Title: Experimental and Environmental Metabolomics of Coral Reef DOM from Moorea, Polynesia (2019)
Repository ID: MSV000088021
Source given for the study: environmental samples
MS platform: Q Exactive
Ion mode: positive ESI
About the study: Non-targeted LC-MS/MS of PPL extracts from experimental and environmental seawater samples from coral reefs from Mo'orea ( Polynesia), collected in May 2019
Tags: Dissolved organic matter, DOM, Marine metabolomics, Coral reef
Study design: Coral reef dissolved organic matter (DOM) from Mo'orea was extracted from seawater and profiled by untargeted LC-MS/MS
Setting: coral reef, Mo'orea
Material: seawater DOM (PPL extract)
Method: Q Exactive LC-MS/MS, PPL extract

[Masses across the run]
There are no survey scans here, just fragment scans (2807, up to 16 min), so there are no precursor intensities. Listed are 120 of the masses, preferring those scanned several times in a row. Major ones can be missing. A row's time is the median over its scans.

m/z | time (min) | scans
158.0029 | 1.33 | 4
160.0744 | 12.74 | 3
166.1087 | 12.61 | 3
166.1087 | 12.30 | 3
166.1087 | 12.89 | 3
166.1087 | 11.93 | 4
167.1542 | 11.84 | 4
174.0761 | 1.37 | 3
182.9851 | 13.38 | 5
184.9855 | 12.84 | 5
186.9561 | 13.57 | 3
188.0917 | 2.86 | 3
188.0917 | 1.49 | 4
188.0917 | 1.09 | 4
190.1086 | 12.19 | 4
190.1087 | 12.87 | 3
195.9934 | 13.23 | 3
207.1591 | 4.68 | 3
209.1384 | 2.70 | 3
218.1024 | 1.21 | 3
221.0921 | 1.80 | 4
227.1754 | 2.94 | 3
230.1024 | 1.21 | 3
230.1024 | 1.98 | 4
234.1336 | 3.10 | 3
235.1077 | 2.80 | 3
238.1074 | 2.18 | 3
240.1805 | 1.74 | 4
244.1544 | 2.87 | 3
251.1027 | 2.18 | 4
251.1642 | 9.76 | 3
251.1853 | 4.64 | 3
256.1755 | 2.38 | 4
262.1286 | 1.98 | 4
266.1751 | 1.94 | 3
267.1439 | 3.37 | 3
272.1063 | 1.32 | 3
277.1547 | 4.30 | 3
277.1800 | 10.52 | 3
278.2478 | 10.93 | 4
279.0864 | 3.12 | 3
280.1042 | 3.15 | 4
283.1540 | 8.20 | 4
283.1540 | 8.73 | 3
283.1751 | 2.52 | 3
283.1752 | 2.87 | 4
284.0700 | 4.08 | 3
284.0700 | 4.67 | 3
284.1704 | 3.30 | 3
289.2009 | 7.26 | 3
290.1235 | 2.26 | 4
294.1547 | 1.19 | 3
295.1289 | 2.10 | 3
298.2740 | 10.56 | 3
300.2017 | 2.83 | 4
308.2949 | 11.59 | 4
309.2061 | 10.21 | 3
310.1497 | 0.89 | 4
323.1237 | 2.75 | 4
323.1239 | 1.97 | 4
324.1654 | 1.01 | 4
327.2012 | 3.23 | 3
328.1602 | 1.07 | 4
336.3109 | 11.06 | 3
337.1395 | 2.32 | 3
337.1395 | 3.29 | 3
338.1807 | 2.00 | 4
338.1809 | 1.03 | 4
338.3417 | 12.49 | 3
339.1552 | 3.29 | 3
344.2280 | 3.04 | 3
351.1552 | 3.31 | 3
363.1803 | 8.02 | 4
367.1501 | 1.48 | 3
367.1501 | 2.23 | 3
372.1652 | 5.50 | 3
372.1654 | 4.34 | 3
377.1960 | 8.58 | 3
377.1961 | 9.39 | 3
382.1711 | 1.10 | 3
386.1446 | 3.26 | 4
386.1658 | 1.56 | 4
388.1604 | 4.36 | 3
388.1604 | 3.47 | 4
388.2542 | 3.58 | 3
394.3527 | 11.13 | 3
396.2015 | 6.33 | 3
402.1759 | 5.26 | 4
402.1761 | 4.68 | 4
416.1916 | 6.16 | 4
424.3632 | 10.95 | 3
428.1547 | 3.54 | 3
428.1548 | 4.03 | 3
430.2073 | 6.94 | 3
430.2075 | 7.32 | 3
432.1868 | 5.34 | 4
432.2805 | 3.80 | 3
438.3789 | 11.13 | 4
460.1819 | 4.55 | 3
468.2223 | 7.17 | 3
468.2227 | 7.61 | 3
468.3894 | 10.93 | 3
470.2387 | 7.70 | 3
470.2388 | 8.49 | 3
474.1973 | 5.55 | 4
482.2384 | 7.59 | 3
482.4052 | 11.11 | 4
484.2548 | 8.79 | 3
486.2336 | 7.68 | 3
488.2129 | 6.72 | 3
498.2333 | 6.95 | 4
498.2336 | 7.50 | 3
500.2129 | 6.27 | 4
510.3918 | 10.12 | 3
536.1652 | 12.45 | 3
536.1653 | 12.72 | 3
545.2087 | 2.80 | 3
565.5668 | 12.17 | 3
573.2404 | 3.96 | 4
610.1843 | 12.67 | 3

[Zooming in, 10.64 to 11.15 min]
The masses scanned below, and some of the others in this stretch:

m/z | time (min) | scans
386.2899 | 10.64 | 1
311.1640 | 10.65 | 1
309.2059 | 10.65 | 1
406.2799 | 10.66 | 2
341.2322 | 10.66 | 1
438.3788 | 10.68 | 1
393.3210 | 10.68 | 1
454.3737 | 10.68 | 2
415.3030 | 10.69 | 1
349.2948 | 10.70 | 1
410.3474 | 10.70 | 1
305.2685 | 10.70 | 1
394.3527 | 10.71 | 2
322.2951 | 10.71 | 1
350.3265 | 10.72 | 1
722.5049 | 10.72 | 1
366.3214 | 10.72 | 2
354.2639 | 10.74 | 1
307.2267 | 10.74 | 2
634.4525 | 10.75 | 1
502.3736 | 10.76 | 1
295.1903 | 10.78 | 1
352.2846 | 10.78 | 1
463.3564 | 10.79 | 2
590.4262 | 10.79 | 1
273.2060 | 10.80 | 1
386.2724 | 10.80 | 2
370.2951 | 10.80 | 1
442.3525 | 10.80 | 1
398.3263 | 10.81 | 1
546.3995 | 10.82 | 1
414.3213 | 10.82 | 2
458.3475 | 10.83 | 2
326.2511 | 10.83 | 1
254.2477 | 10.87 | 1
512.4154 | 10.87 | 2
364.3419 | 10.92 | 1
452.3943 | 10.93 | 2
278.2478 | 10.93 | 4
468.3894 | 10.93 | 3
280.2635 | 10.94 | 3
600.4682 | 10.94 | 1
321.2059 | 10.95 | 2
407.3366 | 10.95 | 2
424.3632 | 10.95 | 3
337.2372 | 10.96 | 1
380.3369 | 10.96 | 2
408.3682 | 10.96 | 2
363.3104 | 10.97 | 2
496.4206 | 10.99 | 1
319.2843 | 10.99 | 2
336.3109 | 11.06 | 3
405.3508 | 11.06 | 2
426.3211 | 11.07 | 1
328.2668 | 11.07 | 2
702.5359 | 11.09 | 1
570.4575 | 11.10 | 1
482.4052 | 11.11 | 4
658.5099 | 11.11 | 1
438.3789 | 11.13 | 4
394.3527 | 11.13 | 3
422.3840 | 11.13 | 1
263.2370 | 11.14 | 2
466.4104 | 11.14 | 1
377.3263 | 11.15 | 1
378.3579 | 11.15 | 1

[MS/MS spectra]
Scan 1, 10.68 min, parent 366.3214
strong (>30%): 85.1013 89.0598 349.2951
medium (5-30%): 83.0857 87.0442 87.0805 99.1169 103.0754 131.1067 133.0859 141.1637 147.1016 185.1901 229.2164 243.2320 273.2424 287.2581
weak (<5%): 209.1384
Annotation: Likely formula C19H40O5 ([M+NH4]+, ion C19H44NO5+). Class: Organooxygen compounds.
Peak formulas, by exact mass: 83.0857 C6H11+; 85.1013 C6H13+; 87.0442 C4H7O2+; 87.0805 C5H11O+; 99.1169 C7H15+; 103.0754 C5H11O2+; 131.1067 C7H15O2+; 141.1637 C10H21+; 147.1016 C7H15O3+; 185.1901 C12H25O+; 273.2424 C16H33O3+; 287.2581 C17H35O3+; 349.2951 C19H41O5+ (NH3 lost)

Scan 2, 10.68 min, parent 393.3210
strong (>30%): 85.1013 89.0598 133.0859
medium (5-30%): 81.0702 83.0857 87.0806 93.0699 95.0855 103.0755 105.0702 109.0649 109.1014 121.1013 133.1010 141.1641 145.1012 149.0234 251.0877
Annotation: Likely formula C21H44O6 ([M+H]+, ion C21H45O6+). Class: Organooxygen compounds.
Peak formulas, by exact mass: 81.0702 C6H9+; 83.0857 C6H11+; 85.1013 C6H13+; 87.0806 C5H11O+; 93.0699 C7H9+; 95.0855 C7H11+; 103.0755 C5H11O2+; 105.0702 C8H9+; 109.0649 C7H9O+; 109.1014 C8H13+; 121.1013 C9H13+; 133.1010 C10H13+; 141.1641 C10H21+; 145.1012 C11H13+

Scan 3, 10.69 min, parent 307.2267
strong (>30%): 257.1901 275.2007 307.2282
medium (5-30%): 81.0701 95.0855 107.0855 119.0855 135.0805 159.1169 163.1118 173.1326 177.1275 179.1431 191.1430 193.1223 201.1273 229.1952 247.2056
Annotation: Likely formula C19H30O3 ([M+H]+, ion C19H31O3+).
Peak formulas, by exact mass: 81.0701 C6H9+; 95.0855 C7H11+; 107.0855 C8H11+; 119.0855 C9H11+; 135.0805 C9H11O+; 159.1169 C12H15+; 163.1118 C11H15O+; 173.1326 C13H17+; 177.1275 C12H17O+; 179.1431 C12H19O+; 191.1430 C13H19O+; 193.1223 C12H17O2+; 229.1952 C17H25+ (C2H6O3 lost); 247.2056 C17H27O+ (C2H4O2 lost); 257.1901 C18H25O+; 275.2007 C18H27O2+ (CH4O lost); 307.2282 precursor

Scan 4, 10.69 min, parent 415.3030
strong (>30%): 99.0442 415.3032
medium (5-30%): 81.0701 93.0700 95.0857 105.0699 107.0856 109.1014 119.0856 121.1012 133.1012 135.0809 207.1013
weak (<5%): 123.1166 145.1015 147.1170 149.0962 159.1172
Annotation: Comes out with scan 2, and together they fit one molecule, C21H44O6, as [M+H]+ there and [M+Na]+ here. So this ion is probably C21H44NaO6+.
Peak formulas, by exact mass: 81.0701 C6H9+; 93.0700 C7H9+; 95.0857 C7H11+; 99.0442 C5H7O2+; 105.0699 C8H9+; 107.0856 C8H11+; 109.1014 C8H13+; 119.0856 C9H11+; 121.1012 C9H13+; 123.1166 C9H15+; 133.1012 C10H13+; 135.0809 C9H11O+; 145.1015 C11H13+; 147.1170 C11H15+; 149.0962 C10H13O+; 159.1172 C12H15+; 415.3032 precursor

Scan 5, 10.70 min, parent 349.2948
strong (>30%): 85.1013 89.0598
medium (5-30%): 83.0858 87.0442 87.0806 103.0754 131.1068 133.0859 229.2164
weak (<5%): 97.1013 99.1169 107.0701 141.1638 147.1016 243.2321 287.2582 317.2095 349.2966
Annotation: Comes out with scan 1, and the two masses fit one molecule, C19H40O5, as [M+NH4]+ there and [M+H]+ here. So this ion is probably C19H41O5+.
Peak formulas, by exact mass: 83.0858 C6H11+; 85.1013 C6H13+; 87.0442 C4H7O2+; 87.0806 C5H11O+; 99.1169 C7H15+; 103.0754 C5H11O2+; 131.1068 C7H15O2+; 229.2164 C14H29O2+; 349.2966 precursor

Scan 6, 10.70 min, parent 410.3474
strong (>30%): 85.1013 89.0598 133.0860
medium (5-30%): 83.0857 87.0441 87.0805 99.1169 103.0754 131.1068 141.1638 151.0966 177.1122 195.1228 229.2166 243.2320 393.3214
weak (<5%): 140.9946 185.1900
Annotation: Elutes with scan 2, and together they fit one molecule, C21H44O6, as [M+H]+ there and [M+NH4]+ here. That would make the ion C21H48NO6+.
Peak formulas, by exact mass: 83.0857 C6H11+; 85.1013 C6H13+; 87.0441 C4H7O2+; 87.0805 C5H11O+; 99.1169 C7H15+; 103.0754 C5H11O2+; 131.1068 C7H15O2+; 141.1638 C10H21+; 151.0966 C6H15O4+; 185.1900 C12H25O+; 195.1228 C8H19O5+; 393.3214 C21H45O6+ (NH3 lost)
Structure candidates for C21H44O6 [M+NH4]+, most likely first: 11% 2-[2-[2-[2-(2-undecoxyethoxy)ethoxy]ethoxy]ethoxy]ethanol, CCCCCCCCCCCOCCOCCOCCOCCOCCO; 6% CCCCCCCCCCOCC(C)OCCOCCOCCOCCO (in silico); 5% CCCCCCCCCCOCCCOCCOCCOCCOCCO (in silico); 78% something else

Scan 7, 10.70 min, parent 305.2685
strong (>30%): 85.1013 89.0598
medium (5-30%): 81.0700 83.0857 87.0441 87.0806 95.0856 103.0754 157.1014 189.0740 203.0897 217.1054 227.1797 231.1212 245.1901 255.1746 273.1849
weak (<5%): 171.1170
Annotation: Likely formula C17H36O4 ([M+H]+, ion C17H37O4+). Class: Organooxygen compounds.
Peak formulas, by exact mass: 81.0700 C6H9+; 83.0857 C6H11+; 85.1013 C6H13+; 87.0441 C4H7O2+; 87.0806 C5H11O+; 95.0856 C7H11+; 103.0754 C5H11O2+

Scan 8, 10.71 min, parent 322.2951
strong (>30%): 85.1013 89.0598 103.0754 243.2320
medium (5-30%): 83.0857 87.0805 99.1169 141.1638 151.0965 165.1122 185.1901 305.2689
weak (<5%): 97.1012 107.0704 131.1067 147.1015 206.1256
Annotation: Comes out with scan 7, and the two masses fit one molecule, C17H36O4, as [M+H]+ there and [M+NH4]+ here. The ion is then C17H40NO4+.
Peak formulas, by exact mass: 83.0857 C6H11+; 85.1013 C6H13+; 87.0805 C5H11O+; 99.1169 C7H15+; 103.0754 C5H11O2+; 141.1638 C10H21+; 151.0965 C6H15O4+; 165.1122 C7H17O4+; 243.2320 C15H31O2+; 305.2689 C17H37O4+ (NH3 lost)
Structure candidates for C17H36O4 [M+NH4]+, most likely first: 21% 2-[2-(2-undecoxyethoxy)ethoxy]ethanol, CCCCCCCCCCCOCCOCCOCCO; 79% something else

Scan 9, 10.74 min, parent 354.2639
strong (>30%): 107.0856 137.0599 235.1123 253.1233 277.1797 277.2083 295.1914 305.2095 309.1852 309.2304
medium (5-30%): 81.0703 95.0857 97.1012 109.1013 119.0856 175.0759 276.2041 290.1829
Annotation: The ion is C20H36NO4+.
Peak formulas, by exact mass: 81.0703 C6H9+; 95.0857 C7H11+; 97.1012 C7H13+; 107.0856 C8H11+; 109.1013 C8H13+; 119.0856 C9H11+; 137.0599 C8H9O2+; 175.0759 C11H11O2+; 277.1797 C17H25O3+; 295.1914 C17H27O4+ (C3H9N lost); 309.2304 C18H31NO3+•

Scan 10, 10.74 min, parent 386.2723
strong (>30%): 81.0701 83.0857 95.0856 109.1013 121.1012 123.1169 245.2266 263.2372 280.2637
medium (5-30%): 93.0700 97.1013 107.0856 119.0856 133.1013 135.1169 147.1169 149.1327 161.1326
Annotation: C21H40NO3S+ fits the precursor's mass; [M+H]+ of C21H39NO3S. Structure not assigned.
Peak formulas, by exact mass: 81.0701 C6H9+; 83.0857 C6H11+; 93.0700 C7H9+; 95.0856 C7H11+; 97.1013 C7H13+; 107.0856 C8H11+; 109.1013 C8H13+; 119.0856 C9H11+; 121.1012 C9H13+; 123.1169 C9H15+; 133.1013 C10H13+; 135.1169 C10H15+; 147.1169 C11H15+; 149.1327 C11H17+; 161.1326 C12H17+; 245.2266 C18H29+; 263.2372 C18H31O+; 280.2637 C18H34NO+

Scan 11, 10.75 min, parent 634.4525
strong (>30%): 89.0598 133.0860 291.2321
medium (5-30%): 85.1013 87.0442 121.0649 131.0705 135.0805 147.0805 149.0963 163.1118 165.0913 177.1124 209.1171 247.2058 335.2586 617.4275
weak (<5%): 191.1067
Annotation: Nonoxynol-9, C33H60O10, [M+NH4]+, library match (level 2). SMILES CCCCCCCCCc1ccc(OCCOCCOCCOCCOCCOCCOCCOCCOCCO)cc1. Compound class: Benzenoids / Phenol ethers.
Peak formulas, by exact mass: 85.1013 C6H13+ (piece *CCCCCC); 87.0442 C4H7O2+; 89.0598 C4H9O2+ (piece *CCOCCO); 121.0649 C8H9O+; 131.0705 C6H11O3+; 133.0860 C6H13O3+ (piece *CCOCCOCCO); 135.0805 C9H11O+; 147.0805 C10H11O+; 149.0963 C10H13O+; 163.1118 C11H15O+; 165.0913 C10H13O2+; 177.1124 C8H17O4+ (piece *CCOCCOCCOCCO); 191.1067 C12H15O2+; 209.1171 C12H17O3+; 247.2058 C17H27O+ (piece *CCOc1ccc(CCCCCCCCC)cc1); 291.2321 C19H31O2+ (piece *CCOCCOc1ccc(CCCCCCCCC)cc1); 335.2586 C21H35O3+ (piece *CCOCCOCCOc1ccc(CCCCCCCCC)cc1); 617.4275 C33H61O10+ (NH3 lost)

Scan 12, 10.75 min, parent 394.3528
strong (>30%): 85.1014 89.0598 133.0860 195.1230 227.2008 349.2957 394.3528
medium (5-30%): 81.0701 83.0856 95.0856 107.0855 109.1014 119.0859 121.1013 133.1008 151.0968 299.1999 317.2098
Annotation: Likely formula C21H44O5 ([M+NH4]+, ion C21H48NO5+). Class: Organooxygen compounds.
Peak formulas, by exact mass: 81.0701 C6H9+; 83.0856 C6H11+; 85.1014 C6H13+; 95.0856 C7H11+; 107.0855 C8H11+; 109.1014 C8H13+; 119.0859 C9H11+; 121.1013 C9H13+; 133.1008 C10H13+; 151.0968 C6H15O4+; 195.1230 C8H19O5+; 349.2957 C19H41O5+ (C2H7N lost); 394.3528 precursor

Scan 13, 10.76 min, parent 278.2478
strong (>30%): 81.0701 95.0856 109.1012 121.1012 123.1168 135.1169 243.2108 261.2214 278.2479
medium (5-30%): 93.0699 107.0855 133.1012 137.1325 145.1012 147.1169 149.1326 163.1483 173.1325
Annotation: The ion is C18H32NO+.
Peak formulas, by exact mass: 81.0701 C6H9+; 93.0699 C7H9+; 95.0856 C7H11+; 107.0855 C8H11+; 109.1012 C8H13+; 121.1012 C9H13+; 123.1168 C9H15+; 133.1012 C10H13+; 135.1169 C10H15+; 137.1325 C10H17+; 145.1012 C11H13+; 147.1169 C11H15+; 149.1326 C11H17+; 163.1483 C12H19+; 243.2108 C18H27+ (H2O + NH3 lost); 261.2214 C18H29O+ (NH3 lost); 278.2479 precursor

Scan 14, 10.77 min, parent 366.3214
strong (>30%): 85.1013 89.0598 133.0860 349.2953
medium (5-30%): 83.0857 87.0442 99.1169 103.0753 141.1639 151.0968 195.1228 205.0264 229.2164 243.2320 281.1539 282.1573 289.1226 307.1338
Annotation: Likely formula C19H40O5 ([M+NH4]+, ion C19H44NO5+). Class: Organooxygen compounds.
Peak formulas, by exact mass: 83.0857 C6H11+; 85.1013 C6H13+; 87.0442 C4H7O2+; 99.1169 C7H15+; 103.0753 C5H11O2+; 141.1639 C10H21+; 151.0968 C6H15O4+; 195.1228 C8H19O5+; 349.2953 C19H41O5+ (NH3 lost)

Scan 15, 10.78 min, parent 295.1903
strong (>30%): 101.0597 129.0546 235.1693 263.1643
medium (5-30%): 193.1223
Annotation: The ion is C17H27O4+.
Peak formulas, by exact mass: 101.0597 C5H9O2+; 129.0546 C6H9O3+; 193.1223 C12H17O2+; 235.1693 C15H23O2+ (C2H4O2 lost); 263.1643 C16H23O3+ (CH4O lost)

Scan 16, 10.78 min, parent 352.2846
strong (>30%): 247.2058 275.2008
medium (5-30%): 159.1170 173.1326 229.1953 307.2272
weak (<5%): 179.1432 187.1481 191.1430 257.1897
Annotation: The ion is C21H38NO3+.
Peak formulas, by exact mass: 159.1170 C12H15+; 173.1326 C13H17+; 191.1430 C13H19O+; 247.2058 C17H27O+; 275.2008 C18H27O2+; 307.2272 C19H31O3+ (C2H7N lost)

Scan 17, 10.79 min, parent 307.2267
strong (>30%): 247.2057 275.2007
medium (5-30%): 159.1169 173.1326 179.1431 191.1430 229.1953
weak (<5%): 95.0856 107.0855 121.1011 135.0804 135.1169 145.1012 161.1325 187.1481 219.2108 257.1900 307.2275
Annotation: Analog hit: Canangalia H | COC(=O)C=C(C)CCC1C(C)(O)CCC(O)C1(C)C | [M+H-2H2O]+ | delta +58.0419 | +C3H6O. That gives C19H31O3+. The scaffold is a hypothesis.
Peak formulas, by exact mass: 95.0856 C7H11+; 107.0855 C8H11+; 121.1011 C9H13+; 135.1169 C10H15+; 145.1012 C11H13+; 159.1169 C12H15+; 161.1325 C12H17+; 173.1326 C13H17+; 179.1431 C12H19O+; 191.1430 C13H19O+; 247.2057 C17H27O+ (C2H4O2 lost); 257.1900 C18H25O+; 275.2007 C18H27O2+ (CH4O lost); 307.2275 precursor

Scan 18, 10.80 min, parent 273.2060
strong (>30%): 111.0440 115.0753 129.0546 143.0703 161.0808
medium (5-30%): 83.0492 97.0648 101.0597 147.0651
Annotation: Likely formula C15H28O4 ([M+H]+, ion C15H29O4+). Class: Fatty Acyls.
Peak formulas, by exact mass: 83.0492 C5H7O+; 97.0648 C6H9O+; 101.0597 C5H9O2+; 111.0440 C6H7O2+; 115.0753 C6H11O2+; 129.0546 C6H9O3+; 143.0703 C7H11O3+; 147.0651 C6H11O4+; 161.0808 C7H13O4+

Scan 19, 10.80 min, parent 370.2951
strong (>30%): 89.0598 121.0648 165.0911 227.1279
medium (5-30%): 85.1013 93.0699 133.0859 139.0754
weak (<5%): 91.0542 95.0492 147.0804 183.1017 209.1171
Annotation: Likely formula C21H36O4 ([M+NH4]+, ion C21H40NO4+). Class: Phenol ethers.
Peak formulas, by exact mass: 85.1013 C6H13+; 93.0699 C7H9+; 95.0492 C6H7O+; 121.0648 C8H9O+; 139.0754 C8H11O2+; 147.0804 C10H11O+; 165.0911 C10H13O2+; 227.1279 C12H19O4+
Structure candidates for C21H36O4 [M+NH4]+, most likely first: 29% CCCCCCC(C)(C)c1ccc(OCCOCCOCCO)cc1; 71% something else

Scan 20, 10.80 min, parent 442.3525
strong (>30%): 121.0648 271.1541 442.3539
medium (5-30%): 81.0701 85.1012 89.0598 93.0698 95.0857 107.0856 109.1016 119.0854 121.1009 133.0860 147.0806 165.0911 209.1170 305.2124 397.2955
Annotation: The ion is C25H48NO5+.
Peak formulas, by exact mass: 81.0701 C6H9+; 85.1012 C6H13+; 93.0698 C7H9+; 95.0857 C7H11+; 107.0856 C8H11+; 109.1016 C8H13+; 119.0854 C9H11+; 121.0648 C8H9O+; 121.1009 C9H13+; 147.0806 C10H11O+; 165.0911 C10H13O2+; 209.1170 C12H17O3+; 271.1541 C14H23O5+; 397.2955 C23H41O5+ (C2H7N lost); 442.3539 precursor

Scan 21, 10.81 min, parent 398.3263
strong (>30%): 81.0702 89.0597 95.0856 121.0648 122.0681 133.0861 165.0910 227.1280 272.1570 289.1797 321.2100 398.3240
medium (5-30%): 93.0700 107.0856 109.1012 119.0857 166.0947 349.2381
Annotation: Likely formula C23H40O4 ([M+NH4]+, ion C23H44NO4+).
Peak formulas, by exact mass: 81.0702 C6H9+; 93.0700 C7H9+; 95.0856 C7H11+; 107.0856 C8H11+; 109.1012 C8H13+; 119.0857 C9H11+; 121.0648 C8H9O+; 165.0910 C10H13O2+; 227.1280 C12H19O4+; 398.3240 precursor

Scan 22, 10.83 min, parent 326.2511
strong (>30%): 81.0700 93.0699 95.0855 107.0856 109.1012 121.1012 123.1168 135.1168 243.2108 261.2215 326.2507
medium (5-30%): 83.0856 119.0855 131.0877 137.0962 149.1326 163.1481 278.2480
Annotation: Best ion formula, uncertain: C19H36NOS+. This ion alone may not settle the call.
Peak formulas, by exact mass: 81.0700 C6H9+; 83.0856 C6H11+; 93.0699 C7H9+; 95.0855 C7H11+; 107.0856 C8H11+; 109.1012 C8H13+; 119.0855 C9H11+; 121.1012 C9H13+; 123.1168 C9H15+; 135.1168 C10H15+; 137.0962 C9H13O+; 149.1326 C11H17+; 163.1481 C12H19+; 243.2108 C18H27+; 261.2215 C18H29O+; 278.2480 C18H32NO+ (CH4S lost); 326.2507 precursor

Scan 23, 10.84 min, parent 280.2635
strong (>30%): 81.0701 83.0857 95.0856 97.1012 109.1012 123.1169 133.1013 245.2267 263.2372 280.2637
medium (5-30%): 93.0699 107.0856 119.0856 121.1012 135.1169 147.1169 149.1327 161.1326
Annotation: The ion is C18H34NO+. Class: Fatty Acyls.
Peak formulas, by exact mass: 81.0701 C6H9+; 83.0857 C6H11+; 93.0699 C7H9+; 95.0856 C7H11+; 97.1012 C7H13+; 107.0856 C8H11+; 109.1012 C8H13+; 119.0856 C9H11+; 121.1012 C9H13+; 123.1169 C9H15+; 133.1013 C10H13+; 135.1169 C10H15+; 147.1169 C11H15+; 149.1327 C11H17+; 245.2267 C18H29+ (H2O + NH3 lost); 263.2372 C18H31O+ (NH3 lost); 280.2637 precursor

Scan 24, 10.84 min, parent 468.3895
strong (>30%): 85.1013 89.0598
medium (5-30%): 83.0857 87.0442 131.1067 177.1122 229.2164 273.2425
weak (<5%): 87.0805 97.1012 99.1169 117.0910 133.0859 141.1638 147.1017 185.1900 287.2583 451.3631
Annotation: Likely formula C24H50O7 ([M+NH4]+, ion C24H54NO7+). Class: Organooxygen compounds.
Peak formulas, by exact mass: 83.0857 C6H11+; 85.1013 C6H13+; 87.0442 C4H7O2+; 99.1169 C7H15+; 117.0910 C6H13O2+; 131.1067 C7H15O2+; 141.1638 C10H21+; 185.1900 C12H25O+; 229.2164 C14H29O2+; 451.3631 C24H51O7+ (NH3 lost)

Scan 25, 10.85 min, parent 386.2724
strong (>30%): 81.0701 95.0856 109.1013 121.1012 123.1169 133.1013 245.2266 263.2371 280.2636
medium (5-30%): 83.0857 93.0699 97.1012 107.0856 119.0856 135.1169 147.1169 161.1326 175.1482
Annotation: Best formula C21H39NO3S as [M+H]+; not identified further.
Peak formulas, by exact mass: 81.0701 C6H9+; 83.0857 C6H11+; 93.0699 C7H9+; 95.0856 C7H11+; 97.1012 C7H13+; 107.0856 C8H11+; 109.1013 C8H13+; 119.0856 C9H11+; 121.1012 C9H13+; 123.1169 C9H15+; 133.1013 C10H13+; 135.1169 C10H15+; 147.1169 C11H15+; 161.1326 C12H17+; 175.1482 C13H19+; 245.2266 C18H29+; 263.2371 C18H31O+; 280.2636 C18H34NO+

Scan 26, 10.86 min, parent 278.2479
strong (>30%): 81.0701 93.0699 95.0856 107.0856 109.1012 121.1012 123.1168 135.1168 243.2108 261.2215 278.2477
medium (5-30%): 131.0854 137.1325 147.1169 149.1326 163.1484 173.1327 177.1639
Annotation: The ion is C18H32NO+.
Peak formulas, by exact mass: 81.0701 C6H9+; 93.0699 C7H9+; 95.0856 C7H11+; 107.0856 C8H11+; 109.1012 C8H13+; 121.1012 C9H13+; 123.1168 C9H15+; 131.0854 C10H11+; 135.1168 C10H15+; 137.1325 C10H17+; 147.1169 C11H15+; 149.1326 C11H17+; 163.1484 C12H19+; 177.1639 C13H21+; 243.2108 C18H27+ (H2O + NH3 lost); 261.2215 C18H29O+ (NH3 lost); 278.2477 precursor

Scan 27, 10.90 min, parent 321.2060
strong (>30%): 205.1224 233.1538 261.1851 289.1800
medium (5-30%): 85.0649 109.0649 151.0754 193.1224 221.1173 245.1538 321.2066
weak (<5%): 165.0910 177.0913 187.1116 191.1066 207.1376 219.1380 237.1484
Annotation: The ion is C19H29O4+.
Peak formulas, by exact mass: 85.0649 C5H9O+; 109.0649 C7H9O+; 151.0754 C9H11O2+; 191.1066 C12H15O2+; 193.1224 C12H17O2+; 205.1224 C13H17O2+; 221.1173 C13H17O3+; 233.1538 C15H21O2+ (C4H8O2 lost); 245.1538 C16H21O2+ (C3H8O2 lost); 261.1851 C17H25O2+ (C2H4O2 lost); 289.1800 C18H25O3+ (CH4O lost); 321.2066 precursor

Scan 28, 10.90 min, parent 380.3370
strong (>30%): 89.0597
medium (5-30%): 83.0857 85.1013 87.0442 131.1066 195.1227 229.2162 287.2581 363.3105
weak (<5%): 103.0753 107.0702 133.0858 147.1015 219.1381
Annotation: 3,6,9,12-Tetraoxatetracosan-1-ol, CCCCCCCCCCCCOCCOCCOCCOCCO or a close isomer (C20H42O5, [M+NH4]+). Class: Organooxygen compounds.
Peak formulas, by exact mass: 83.0857 C6H11+; 85.1013 C6H13+; 87.0442 C4H7O2+; 131.1066 C7H15O2+; 147.1015 C7H15O3+; 195.1227 C8H19O5+; 287.2581 C17H35O3+; 363.3105 C20H43O5+ (NH3 lost)
Structure candidates for C20H42O5 [M+NH4]+, most likely first: 33% 3,6,9,12-Tetraoxatetracosan-1-ol, CCCCCCCCCCCCOCCOCCOCCOCCO; 7% CCCCCCCCCCOCCOCCOCC(C)OCC(C)O (in silico); 60% something else

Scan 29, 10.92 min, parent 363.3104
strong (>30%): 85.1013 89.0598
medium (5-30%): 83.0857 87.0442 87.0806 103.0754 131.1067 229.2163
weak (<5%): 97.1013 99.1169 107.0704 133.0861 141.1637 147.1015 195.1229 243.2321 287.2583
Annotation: Appears at about the same time as scan 28, and the two masses fit one molecule, C20H42O5, as [M+NH4]+ there and [M+H]+ here. The ion is then C20H43O5+.
Peak formulas, by exact mass: 83.0857 C6H11+; 85.1013 C6H13+; 87.0442 C4H7O2+; 87.0806 C5H11O+; 103.0754 C5H11O2+; 131.1067 C7H15O2+; 195.1229 C8H19O5+; 229.2163 C14H29O2+

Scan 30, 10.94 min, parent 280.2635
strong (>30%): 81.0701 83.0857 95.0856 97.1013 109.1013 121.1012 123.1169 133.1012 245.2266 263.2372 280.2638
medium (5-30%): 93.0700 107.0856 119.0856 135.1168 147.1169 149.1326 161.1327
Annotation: The ion is C18H34NO+. Class: Fatty Acyls.
Peak formulas, by exact mass: 81.0701 C6H9+; 83.0857 C6H11+; 93.0700 C7H9+; 95.0856 C7H11+; 97.1013 C7H13+; 107.0856 C8H11+; 109.1013 C8H13+; 119.0856 C9H11+; 121.1012 C9H13+; 123.1169 C9H15+; 133.1012 C10H13+; 135.1168 C10H15+; 147.1169 C11H15+; 149.1326 C11H17+; 245.2266 C18H29+ (H2O + NH3 lost); 263.2372 C18H31O+ (NH3 lost); 280.2638 precursor

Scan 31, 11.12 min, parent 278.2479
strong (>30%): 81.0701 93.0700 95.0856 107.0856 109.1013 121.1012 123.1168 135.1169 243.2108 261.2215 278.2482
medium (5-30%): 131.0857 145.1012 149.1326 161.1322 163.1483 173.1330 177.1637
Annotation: The ion is C18H32NO+.
Peak formulas, by exact mass: 81.0701 C6H9+; 93.0700 C7H9+; 95.0856 C7H11+; 107.0856 C8H11+; 109.1013 C8H13+; 121.1012 C9H13+; 123.1168 C9H15+; 131.0857 C10H11+; 135.1169 C10H15+; 145.1012 C11H13+; 149.1326 C11H17+; 161.1322 C12H17+; 163.1483 C12H19+; 177.1637 C13H21+; 243.2108 C18H27+ (H2O + NH3 lost); 261.2215 C18H29O+ (NH3 lost); 278.2482 precursor

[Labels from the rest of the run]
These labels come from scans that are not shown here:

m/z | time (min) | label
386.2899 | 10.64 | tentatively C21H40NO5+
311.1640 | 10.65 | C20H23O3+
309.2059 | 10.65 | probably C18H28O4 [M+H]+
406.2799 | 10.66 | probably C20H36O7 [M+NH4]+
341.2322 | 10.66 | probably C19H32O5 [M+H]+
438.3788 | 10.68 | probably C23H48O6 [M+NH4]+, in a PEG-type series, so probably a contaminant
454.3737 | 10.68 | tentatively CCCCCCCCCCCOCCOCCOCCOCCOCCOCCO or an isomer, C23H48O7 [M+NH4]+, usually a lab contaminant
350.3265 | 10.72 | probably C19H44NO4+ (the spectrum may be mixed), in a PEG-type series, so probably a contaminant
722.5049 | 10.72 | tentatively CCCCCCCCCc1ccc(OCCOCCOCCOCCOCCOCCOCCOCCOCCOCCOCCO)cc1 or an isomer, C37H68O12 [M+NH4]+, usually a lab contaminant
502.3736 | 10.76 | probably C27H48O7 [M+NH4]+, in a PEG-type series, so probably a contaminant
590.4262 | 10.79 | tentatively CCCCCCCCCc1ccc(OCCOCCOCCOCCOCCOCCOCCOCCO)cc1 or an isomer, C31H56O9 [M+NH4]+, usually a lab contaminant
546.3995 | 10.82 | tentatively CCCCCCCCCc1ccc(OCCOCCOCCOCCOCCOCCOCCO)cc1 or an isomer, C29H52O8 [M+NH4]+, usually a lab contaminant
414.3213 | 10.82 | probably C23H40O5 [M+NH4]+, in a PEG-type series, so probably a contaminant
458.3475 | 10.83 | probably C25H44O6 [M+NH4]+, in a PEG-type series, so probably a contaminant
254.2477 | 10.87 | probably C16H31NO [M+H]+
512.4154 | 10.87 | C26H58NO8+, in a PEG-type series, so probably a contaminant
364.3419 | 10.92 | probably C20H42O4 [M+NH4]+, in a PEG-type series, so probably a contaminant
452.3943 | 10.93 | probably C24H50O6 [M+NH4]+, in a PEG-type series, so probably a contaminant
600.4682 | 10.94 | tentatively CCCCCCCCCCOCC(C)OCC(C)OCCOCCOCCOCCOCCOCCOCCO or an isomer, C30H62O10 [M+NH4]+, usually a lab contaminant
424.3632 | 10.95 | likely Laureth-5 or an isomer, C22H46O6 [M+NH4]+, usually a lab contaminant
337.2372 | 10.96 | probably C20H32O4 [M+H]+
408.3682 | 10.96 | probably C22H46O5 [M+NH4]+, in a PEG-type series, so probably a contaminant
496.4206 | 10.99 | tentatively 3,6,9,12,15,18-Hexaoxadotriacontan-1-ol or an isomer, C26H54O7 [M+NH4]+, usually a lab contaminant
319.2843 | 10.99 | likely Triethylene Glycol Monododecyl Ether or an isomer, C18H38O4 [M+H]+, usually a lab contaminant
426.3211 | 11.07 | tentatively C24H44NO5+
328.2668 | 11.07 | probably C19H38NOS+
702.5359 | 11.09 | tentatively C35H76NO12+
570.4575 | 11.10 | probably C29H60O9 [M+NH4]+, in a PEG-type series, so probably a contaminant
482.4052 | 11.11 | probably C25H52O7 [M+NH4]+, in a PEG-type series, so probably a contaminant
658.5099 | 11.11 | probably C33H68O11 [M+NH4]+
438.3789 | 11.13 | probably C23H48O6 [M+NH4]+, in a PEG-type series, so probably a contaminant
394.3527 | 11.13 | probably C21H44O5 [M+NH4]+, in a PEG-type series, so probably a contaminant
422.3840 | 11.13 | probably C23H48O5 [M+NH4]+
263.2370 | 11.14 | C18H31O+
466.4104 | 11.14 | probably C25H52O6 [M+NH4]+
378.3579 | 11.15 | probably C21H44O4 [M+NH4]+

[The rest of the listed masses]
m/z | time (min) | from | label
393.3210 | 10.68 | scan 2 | probably C21H44O6 [M+H]+
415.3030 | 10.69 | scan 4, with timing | probably [M+Na]+ of the molecule that gives 393.3210 (C21H44O6)
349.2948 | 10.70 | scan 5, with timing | probably [M+H]+ of the molecule that gives 366.3214 (C19H40O5), in a PEG-type series, so probably a contaminant
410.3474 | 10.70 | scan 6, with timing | probably [M+NH4]+ of the molecule that gives 393.3210 (C21H44O6)
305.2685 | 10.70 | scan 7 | probably C17H36O4 [M+H]+
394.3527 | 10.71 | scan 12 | probably C21H44O5 [M+NH4]+, in a PEG-type series, so probably a contaminant
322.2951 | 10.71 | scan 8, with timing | probably [M+NH4]+ of the molecule that gives 305.2685 (C17H36O4)
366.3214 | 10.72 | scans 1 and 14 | probably C19H40O5 [M+NH4]+, in a PEG-type series, so probably a contaminant
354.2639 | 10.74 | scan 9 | C20H36NO4+
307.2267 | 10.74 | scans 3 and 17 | probably C19H30O3 [M+H]+
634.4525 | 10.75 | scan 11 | putatively Nonoxynol-9, C33H60O10 [M+NH4]+, usually a lab contaminant
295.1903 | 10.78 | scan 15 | C17H27O4+
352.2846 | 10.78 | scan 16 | C21H38NO3+
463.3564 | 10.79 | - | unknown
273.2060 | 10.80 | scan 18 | probably C15H28O4 [M+H]+
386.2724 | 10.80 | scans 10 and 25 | probably C21H39NO3S [M+H]+
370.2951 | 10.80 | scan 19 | probably C21H36O4 [M+NH4]+, in a PEG-type series, so probably a contaminant
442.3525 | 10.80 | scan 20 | C25H48NO5+
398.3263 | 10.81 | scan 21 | probably C23H40O4 [M+NH4]+
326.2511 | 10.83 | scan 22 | tentatively C19H36NOS+
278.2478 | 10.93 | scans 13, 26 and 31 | C18H32NO+
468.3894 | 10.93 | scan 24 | probably C24H50O7 [M+NH4]+, in a PEG-type series, so probably a contaminant
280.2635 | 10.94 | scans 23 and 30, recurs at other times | C18H34NO+ (perhaps background, or a peak's tail)
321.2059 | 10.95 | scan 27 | C19H29O4+
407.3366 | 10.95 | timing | probably [M+H]+ of the molecule that gives 424.3632 (likely Laureth-5 or an isomer), usually a lab contaminant
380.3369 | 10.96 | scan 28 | 3,6,9,12-Tetraoxatetracosan-1-ol or an isomer, C20H42O5 [M+NH4]+, usually a lab contaminant
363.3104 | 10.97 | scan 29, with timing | probably [M+H]+ of the molecule that gives 380.3369 (3,6,9,12-Tetraoxatetracosan-1-ol or an isomer), usually a lab contaminant
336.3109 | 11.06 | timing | probably [M+NH4]+ of the molecule that gives 319.2843 (likely Triethylene Glycol Monododecyl Ether or an isomer), usually a lab contaminant
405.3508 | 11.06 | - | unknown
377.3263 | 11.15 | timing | probably [M+H]+ of the molecule that gives 394.3527 (C21H44O5), in a PEG-type series, so probably a contaminant

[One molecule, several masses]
- At 10.68 min, 3 masses probably come from one molecule, C21H44O6: 393.3210 [M+H]+, 415.3030 [M+Na]+ and 410.3474 [M+NH4]+.
- At 10.70 min, 2 masses probably come from one molecule, C17H36O4: 305.2685 [M+H]+ and 322.2951 [M+NH4]+.
- At 10.72 min, 2 masses probably come from one molecule, C19H40O5, in a PEG-type series, so probably a contaminant: 366.3214 [M+NH4]+ and 349.2948 [M+H]+.
- At 10.95 min, 2 masses probably come from one molecule, likely Laureth-5 or an isomer (C22H46O6), usually a lab contaminant: 424.3632 [M+NH4]+ and 407.3366 [M+H]+.
- At 10.96 min, 2 masses probably come from one molecule, 3,6,9,12-Tetraoxatetracosan-1-ol or an isomer (C20H42O5), usually a lab contaminant: 380.3369 [M+NH4]+ and 363.3104 [M+H]+.
- At 10.99 min, 2 masses probably come from one molecule, likely Triethylene Glycol Monododecyl Ether or an isomer (C18H38O4), usually a lab contaminant: 319.2843 [M+H]+ and 336.3109 [M+NH4]+.
- At 11.13 min, 2 masses probably come from one molecule, C21H44O5, in a PEG-type series, so probably a contaminant: 394.3527 [M+NH4]+ and 377.3263 [M+H]+.